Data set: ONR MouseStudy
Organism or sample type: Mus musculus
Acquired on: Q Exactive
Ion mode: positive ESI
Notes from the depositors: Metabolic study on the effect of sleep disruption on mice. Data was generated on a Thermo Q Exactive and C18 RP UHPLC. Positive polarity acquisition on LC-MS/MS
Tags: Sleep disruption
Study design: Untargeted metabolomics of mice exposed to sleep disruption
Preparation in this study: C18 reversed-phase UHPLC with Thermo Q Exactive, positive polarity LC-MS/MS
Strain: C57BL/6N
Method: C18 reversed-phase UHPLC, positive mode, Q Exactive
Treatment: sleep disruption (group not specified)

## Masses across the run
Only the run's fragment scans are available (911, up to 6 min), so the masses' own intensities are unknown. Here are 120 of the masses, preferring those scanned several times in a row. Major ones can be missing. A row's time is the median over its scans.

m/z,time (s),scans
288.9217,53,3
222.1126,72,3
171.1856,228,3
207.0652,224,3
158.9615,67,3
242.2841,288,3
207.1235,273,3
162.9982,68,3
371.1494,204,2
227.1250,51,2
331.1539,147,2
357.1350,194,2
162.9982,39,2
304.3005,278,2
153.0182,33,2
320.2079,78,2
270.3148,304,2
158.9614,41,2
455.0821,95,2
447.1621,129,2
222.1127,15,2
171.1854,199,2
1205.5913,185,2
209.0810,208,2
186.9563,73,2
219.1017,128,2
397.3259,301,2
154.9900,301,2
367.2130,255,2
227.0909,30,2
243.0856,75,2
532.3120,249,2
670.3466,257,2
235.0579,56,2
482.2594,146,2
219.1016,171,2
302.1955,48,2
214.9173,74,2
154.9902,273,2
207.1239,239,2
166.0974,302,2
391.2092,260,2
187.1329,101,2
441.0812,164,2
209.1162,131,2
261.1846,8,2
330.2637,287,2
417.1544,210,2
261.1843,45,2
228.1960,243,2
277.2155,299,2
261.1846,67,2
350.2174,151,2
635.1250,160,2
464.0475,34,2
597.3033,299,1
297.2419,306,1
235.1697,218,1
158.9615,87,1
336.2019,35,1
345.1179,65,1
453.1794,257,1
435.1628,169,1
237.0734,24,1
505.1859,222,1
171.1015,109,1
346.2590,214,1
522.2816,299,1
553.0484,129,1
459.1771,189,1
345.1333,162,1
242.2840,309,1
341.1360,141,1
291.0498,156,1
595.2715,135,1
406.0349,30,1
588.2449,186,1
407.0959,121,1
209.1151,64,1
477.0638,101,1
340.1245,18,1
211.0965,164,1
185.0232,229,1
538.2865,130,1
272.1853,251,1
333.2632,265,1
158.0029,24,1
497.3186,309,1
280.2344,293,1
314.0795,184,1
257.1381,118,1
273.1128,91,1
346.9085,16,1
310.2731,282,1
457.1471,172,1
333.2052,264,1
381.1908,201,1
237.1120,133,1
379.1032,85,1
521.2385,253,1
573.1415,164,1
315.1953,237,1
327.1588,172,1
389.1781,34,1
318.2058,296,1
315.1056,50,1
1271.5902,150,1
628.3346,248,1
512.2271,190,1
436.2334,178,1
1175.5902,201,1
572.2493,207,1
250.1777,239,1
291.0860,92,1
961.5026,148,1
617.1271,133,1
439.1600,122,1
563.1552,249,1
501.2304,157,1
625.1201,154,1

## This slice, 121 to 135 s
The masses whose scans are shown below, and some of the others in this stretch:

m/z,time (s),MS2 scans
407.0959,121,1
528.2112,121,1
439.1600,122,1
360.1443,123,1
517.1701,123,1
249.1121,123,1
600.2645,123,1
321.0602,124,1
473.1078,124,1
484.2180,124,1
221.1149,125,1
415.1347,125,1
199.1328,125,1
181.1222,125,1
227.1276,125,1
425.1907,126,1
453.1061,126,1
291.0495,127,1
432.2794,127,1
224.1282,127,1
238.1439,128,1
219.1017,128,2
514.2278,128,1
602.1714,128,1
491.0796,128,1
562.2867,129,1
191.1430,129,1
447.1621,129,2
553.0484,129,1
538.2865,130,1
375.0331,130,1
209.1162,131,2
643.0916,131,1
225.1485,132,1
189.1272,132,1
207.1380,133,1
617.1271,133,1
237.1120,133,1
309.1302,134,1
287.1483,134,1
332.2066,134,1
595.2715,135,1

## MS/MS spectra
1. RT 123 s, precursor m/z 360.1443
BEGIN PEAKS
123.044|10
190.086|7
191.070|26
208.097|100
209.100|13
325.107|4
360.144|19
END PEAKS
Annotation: Composition C19H22NO6+; not identified further. Likely class: Flavonoids.
Fragment ions: 360.144 C19H22NO6+ precursor; 325.107 C19H17O5+ (H2O + NH3 lost); 208.097 C11H14NO3+; 191.070 C11H11O3+; 190.086 C11H12NO2+; 123.044 C7H7O2+

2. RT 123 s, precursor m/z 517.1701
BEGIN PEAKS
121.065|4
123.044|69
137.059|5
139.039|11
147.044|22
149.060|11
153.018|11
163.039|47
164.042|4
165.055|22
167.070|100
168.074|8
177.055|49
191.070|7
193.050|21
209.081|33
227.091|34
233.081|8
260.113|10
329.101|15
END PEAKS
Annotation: C26H29O11+; most likely C26H28O11 as [M+H]+. No structure assigned.
Fragment ions: 329.101 C18H17O6+; 233.081 C13H13O4+; 227.091 C11H15O5+; 209.081 C11H13O4+; 193.050 C10H9O4+; 191.070 C11H11O3+; 177.055 C10H9O3+; 167.070 C9H11O3+; 165.055 C9H9O3+; 163.039 C9H7O3+; 153.018 C7H5O4+; 149.060 C9H9O2+; 147.044 C9H7O2+; 139.039 C7H7O3+; 137.059 C8H9O2+; 123.044 C7H7O2+; 121.065 C8H9O+

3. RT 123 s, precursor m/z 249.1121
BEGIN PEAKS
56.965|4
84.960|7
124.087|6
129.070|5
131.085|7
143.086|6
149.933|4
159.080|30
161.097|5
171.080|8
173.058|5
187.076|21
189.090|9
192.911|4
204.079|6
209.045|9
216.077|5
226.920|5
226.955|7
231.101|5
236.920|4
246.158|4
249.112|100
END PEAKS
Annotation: Composition C14H17O4+; not identified further.
Fragment ions: 249.112 C14H17O4+ precursor; 231.101 C14H15O3+ (H2O lost); 216.077 C13H12O3+•; 204.079 C12H12O3+•; 189.090 C12H13O2+ (C2H4O2 lost); 187.076 C12H11O2+ (C2H6O2 lost); 171.080 C12H11O+ (C2H6O3 lost); 159.080 C11H11O+ (C3H6O3 lost); 143.086 C11H11+; 131.085 C10H11+; 129.070 C10H9+

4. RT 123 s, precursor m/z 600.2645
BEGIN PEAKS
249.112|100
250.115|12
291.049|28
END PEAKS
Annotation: Tentative composition C28H42NO13+. Another ion of the same compound would help confirm this.
Fragment ions: 291.049 C14H11O7+; 249.112 C14H17O4+

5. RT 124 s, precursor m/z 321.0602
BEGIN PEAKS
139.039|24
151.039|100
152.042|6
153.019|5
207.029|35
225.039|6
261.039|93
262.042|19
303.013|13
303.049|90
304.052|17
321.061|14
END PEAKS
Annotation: Composition C15H13O8+; not identified further.
Fragment ions: 321.061 C15H13O8+ precursor; 303.049 C15H11O7+ (H2O lost); 261.039 C13H9O6+ (C2H4O2 lost); 225.039 C10H9O6+ (C5H4O2 lost); 207.029 C10H7O5+; 153.019 C7H5O4+; 151.039 C8H7O3+; 139.039 C7H7O3+

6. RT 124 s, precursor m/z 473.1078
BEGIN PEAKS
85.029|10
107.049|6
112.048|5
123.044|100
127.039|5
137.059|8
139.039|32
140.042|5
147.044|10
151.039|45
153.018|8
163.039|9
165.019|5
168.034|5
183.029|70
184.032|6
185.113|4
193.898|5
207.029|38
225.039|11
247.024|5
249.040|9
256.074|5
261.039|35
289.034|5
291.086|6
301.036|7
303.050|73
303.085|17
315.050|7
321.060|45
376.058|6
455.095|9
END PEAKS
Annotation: Composition C23H21O11+; not identified further.
Fragment ions: 455.095 C23H19O10+ (H2O lost); 321.060 C15H13O8+; 315.050 C16H11O7+; 303.085 C16H15O6+; 303.050 C15H11O7+; 291.086 C15H15O6+; 289.034 C14H9O7+; 261.039 C13H9O6+; 249.040 C12H9O6+; 247.024 C12H7O6+; 225.039 C10H9O6+; 207.029 C10H7O5+; 183.029 C8H7O5+; 165.019 C8H5O4+; 163.039 C9H7O3+; 153.018 C7H5O4+; 151.039 C8H7O3+; 147.044 C9H7O2+; 139.039 C7H7O3+; 137.059 C8H9O2+; 127.039 C6H7O3+; 123.044 C7H7O2+; 107.049 C7H7O+; 85.029 C4H5O2+

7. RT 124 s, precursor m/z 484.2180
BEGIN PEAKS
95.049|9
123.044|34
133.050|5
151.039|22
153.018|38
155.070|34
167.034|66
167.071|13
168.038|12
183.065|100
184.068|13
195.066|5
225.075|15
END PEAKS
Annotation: Small ions: 167.071 C9H11O3+, 95.049 C6H7O+. No confident formula. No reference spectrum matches.

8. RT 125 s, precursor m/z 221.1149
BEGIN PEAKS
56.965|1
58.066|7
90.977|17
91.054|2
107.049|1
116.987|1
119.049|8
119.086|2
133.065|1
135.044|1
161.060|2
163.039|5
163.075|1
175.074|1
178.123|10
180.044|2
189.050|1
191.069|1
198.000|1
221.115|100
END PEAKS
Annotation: Composition C11H18NaO3+; not identified further. Another ion of the same compound would help confirm this.

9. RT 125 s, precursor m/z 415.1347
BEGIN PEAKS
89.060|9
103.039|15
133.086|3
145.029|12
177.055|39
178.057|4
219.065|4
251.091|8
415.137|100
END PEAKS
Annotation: Tentative composition C20H24NaO8+. A better scan would help confirm this.
Fragment ions: 415.137 C20H24NaO8+ precursor; 251.091 C13H15O5+; 219.065 C12H11O4+; 177.055 C10H9O3+; 145.029 C9H5O2+; 133.086 C6H13O3+; 103.039 C4H7O3+; 89.060 C4H9O2+

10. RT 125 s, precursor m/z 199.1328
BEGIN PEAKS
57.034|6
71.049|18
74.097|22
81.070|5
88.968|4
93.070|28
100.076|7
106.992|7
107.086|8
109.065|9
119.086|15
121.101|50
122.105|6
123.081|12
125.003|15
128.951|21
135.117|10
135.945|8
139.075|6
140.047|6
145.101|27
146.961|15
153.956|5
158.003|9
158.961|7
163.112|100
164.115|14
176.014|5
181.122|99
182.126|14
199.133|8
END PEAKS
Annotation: Composition C11H19O3+; not identified further.
Fragment ions: 199.133 C11H19O3+ precursor; 181.122 C11H17O2+ (H2O lost); 163.112 C11H15O+ (2 H2O lost); 145.101 C11H13+ (3 H2O lost); 139.075 C8H11O2+ (C3H8O lost); 135.117 C10H15+ (CH2O2 + H2O lost); 123.081 C8H11O+ (C3H8O2 lost); 121.101 C9H13+ (C2H6O3 lost); 119.086 C9H11+; 109.065 C7H9O+ (C4H10O2 lost); 107.086 C8H11+ (C3H8O3 lost); 93.070 C7H9+; 81.070 C6H9+; 71.049 C4H7O+; 57.034 C3H5O+

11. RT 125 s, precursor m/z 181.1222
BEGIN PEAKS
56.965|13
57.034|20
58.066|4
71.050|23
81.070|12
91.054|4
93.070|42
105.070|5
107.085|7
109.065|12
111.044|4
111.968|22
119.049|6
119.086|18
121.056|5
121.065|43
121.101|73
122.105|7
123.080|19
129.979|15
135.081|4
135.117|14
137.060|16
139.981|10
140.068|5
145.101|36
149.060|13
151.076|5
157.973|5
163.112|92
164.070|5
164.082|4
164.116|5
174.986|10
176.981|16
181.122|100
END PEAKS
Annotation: Composition C11H17O2+; not identified further.
Fragment ions: 181.122 C11H17O2+ precursor; 163.112 C11H15O+ (H2O lost); 151.076 C9H11O2+ (C2H6 lost); 145.101 C11H13+ (2 H2O lost); 137.060 C8H9O2+ (C3H8 lost); 135.117 C10H15+ (CH2O2 lost); 135.081 C9H11O+ (C2H6O lost); 123.080 C8H11O+ (C3H6O lost); 121.101 C9H13+ (C2H4O2 lost); 121.065 C8H9O+ (C3H8O lost); 119.086 C9H11+ (C2H6O2 lost); 119.049 C8H7O+; 111.044 C6H7O2+ (C5H10 lost); 109.065 C7H9O+ (C4H8O lost); 107.085 C8H11+ (C3H6O2 lost); 105.070 C8H9+ (C3H8O2 lost); 93.070 C7H9+ (C4H8O2 lost); 91.054 C7H7+ (C4H10O2 lost); 81.070 C6H9+; 71.050 C4H7O+; 57.034 C3H5O+

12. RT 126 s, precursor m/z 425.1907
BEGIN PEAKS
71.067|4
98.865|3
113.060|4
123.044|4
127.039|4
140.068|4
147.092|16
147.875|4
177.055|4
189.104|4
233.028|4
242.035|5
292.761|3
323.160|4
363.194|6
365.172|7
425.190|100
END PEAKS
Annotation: Tentative composition C20H29N2O8+. A better scan would help confirm this.
Fragment ions: 425.190 C20H29N2O8+ precursor; 365.172 C18H25N2O6+ (C2H4O2 lost); 323.160 C16H23N2O5+; 233.028 C8H9O8+; 177.055 C10H9O3+; 147.092 C9H11N2+; 127.039 C6H7O3+; 123.044 C7H7O2+; 113.060 C6H9O2+

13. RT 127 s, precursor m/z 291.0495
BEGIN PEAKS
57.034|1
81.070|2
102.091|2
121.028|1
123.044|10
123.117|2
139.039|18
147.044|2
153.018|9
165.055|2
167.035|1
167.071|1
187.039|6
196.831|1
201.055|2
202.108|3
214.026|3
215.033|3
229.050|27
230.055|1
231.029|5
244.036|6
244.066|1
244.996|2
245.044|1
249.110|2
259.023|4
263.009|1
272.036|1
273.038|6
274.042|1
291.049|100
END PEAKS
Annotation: Composition C14H11O7+; not identified further.
Fragment ions: 291.049 C14H11O7+ precursor; 273.038 C14H9O6+ (H2O lost); 259.023 C13H7O6+ (CH4O lost); 245.044 C13H9O5+ (CH2O2 lost); 244.036 C13H8O5+•; 231.029 C12H7O5+ (C2H4O2 lost); 229.050 C13H9O4+ (CH2O3 lost); 215.033 C12H7O4+ (C2H4O3 lost); 201.055 C12H9O3+ (C2H2O4 lost); 187.039 C11H7O3+; 167.035 C8H7O4+; 153.018 C7H5O4+; 147.044 C9H7O2+; 139.039 C7H7O3+; 123.044 C7H7O2+; 121.028 C7H5O2+; 57.034 C3H5O+

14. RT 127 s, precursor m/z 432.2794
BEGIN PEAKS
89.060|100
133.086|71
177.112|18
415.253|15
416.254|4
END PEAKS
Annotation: [M+NH4]+ of C18H38O10, probably Nonaethylene glycol, OCCOCCOCCOCCOCCOCCOCCOCCOCCO. Likely class: Organooxygen compounds.
Fragment ions: 415.253 C18H39O10+ (NH3 lost); 177.112 C8H17O4+; 133.086 C6H13O3+; 89.060 C4H9O2+
Candidates for C18H38O10 [M+NH4]+, with the chance of each: Nonaethylene glycol, OCCOCCOCCOCCOCCOCCOCCOCCOCCO, p=0.87; other, p=0.13

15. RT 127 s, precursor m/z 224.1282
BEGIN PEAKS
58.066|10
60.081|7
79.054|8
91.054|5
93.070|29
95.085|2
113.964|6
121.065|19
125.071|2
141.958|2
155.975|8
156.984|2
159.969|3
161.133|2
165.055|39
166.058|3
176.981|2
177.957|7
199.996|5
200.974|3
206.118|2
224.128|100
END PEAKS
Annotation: Composition C12H18NO3+; not identified further.
Fragment ions: 224.128 C12H18NO3+ precursor; 206.118 C12H16NO2+ (H2O lost); 165.055 C9H9O3+ (C3H9N lost); 121.065 C8H9O+; 95.085 C7H11+; 93.070 C7H9+; 91.054 C7H7+; 79.054 C6H7+; 60.081 C3H10N+; 58.066 C3H8N+

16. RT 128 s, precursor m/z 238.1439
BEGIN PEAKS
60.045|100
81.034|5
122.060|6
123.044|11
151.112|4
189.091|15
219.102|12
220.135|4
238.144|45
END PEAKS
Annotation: Composition C13H20NO3+; not identified further.
Fragment ions: 238.144 C13H20NO3+ precursor; 189.091 C12H13O2+; 151.112 C10H15O+ (C3H5NO2 lost); 123.044 C7H7O2+; 122.060 C7H8NO+; 81.034 C5H5O+; 60.045 C2H6NO+

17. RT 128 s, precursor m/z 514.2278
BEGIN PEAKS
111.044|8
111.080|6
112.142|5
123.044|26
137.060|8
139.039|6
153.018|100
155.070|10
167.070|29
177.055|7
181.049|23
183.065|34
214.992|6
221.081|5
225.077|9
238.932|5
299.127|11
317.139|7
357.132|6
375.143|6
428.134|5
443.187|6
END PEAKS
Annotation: Tentative composition C24H36NO11+.
Fragment ions: 317.139 C18H21O5+; 225.077 C11H13O5+; 221.081 C12H13O4+; 183.065 C9H11O4+; 181.049 C9H9O4+; 177.055 C10H9O3+; 167.070 C9H11O3+; 155.070 C8H11O3+; 153.018 C7H5O4+; 139.039 C7H7O3+; 137.060 C8H9O2+; 123.044 C7H7O2+; 111.080 C7H11O+; 111.044 C6H7O2+

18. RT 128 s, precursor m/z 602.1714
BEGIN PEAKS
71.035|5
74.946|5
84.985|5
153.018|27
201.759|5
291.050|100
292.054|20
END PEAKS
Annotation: Tentative composition C25H32NO16+.
Fragment ions: 291.050 C14H11O7+; 153.018 C7H5O4+

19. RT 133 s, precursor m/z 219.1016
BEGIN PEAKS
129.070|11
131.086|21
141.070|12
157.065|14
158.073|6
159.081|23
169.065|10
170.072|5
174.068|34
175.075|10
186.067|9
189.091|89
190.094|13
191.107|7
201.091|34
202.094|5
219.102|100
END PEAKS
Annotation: Composition C13H15O3+; not identified further.
Fragment ions: 219.102 C13H15O3+ precursor; 201.091 C13H13O2+ (H2O lost); 191.107 C12H15O2+ (CO lost); 189.091 C12H13O2+ (CH2O lost); 175.075 C11H11O2+ (C2H4O lost); 174.068 C11H10O2+•; 169.065 C12H9O+; 159.081 C11H11O+ (C2H4O2 lost); 157.065 C11H9O+ (C2H6O2 lost); 141.070 C11H9+ (C2H6O3 lost); 131.086 C10H11+ (C3H4O3 lost); 129.070 C10H9+ (C3H6O3 lost)

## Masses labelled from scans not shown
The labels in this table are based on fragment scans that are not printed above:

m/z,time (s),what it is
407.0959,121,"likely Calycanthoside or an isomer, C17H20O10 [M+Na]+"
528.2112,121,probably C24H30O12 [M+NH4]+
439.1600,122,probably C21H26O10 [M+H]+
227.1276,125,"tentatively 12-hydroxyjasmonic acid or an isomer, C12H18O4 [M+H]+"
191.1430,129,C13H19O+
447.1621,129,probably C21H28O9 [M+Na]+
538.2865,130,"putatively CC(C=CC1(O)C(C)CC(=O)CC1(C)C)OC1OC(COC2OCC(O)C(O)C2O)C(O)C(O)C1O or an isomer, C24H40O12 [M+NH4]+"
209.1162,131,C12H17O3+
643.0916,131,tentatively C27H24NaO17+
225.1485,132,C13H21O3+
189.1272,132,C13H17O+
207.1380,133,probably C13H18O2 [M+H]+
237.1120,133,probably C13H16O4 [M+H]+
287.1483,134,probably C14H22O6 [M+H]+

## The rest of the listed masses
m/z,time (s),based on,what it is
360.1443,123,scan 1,C19H22NO6+
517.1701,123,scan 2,probably C26H28O11 [M+H]+
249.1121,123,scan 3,C14H17O4+
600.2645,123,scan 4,tentatively C28H42NO13+
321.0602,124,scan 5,C15H13O8+
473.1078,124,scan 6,C23H21O11+
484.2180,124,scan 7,unassigned
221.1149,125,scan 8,probably C11H18NaO3+
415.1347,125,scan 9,tentatively C20H24NaO8+
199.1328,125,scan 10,C11H19O3+
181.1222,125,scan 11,C11H17O2+
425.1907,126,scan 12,tentatively C20H29N2O8+
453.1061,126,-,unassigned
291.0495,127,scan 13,C14H11O7+
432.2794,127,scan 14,"likely Nonaethylene glycol, C18H38O10 [M+NH4]+, usually a lab contaminant"
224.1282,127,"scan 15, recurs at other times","C12H18NO3+ (perhaps background, or a peak's tail)"
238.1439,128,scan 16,C13H20NO3+
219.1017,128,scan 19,C13H15O3+
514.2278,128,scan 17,tentatively C24H36NO11+
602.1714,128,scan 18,tentatively C25H32NO16+
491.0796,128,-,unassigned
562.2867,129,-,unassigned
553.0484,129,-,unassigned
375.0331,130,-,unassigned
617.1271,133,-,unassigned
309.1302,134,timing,probably [M+Na]+ of the molecule that gives 287.1483 (C14H22O6)
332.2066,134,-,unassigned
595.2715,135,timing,probably [2M+Na]+ of the molecule that gives 287.1483 (C14H22O6)

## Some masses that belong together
- At 134 s, 3 masses probably come from one molecule, C14H22O6: 287.1483 [M+H]+, 309.1302 [M+Na]+ and 595.2715 [2M+Na]+.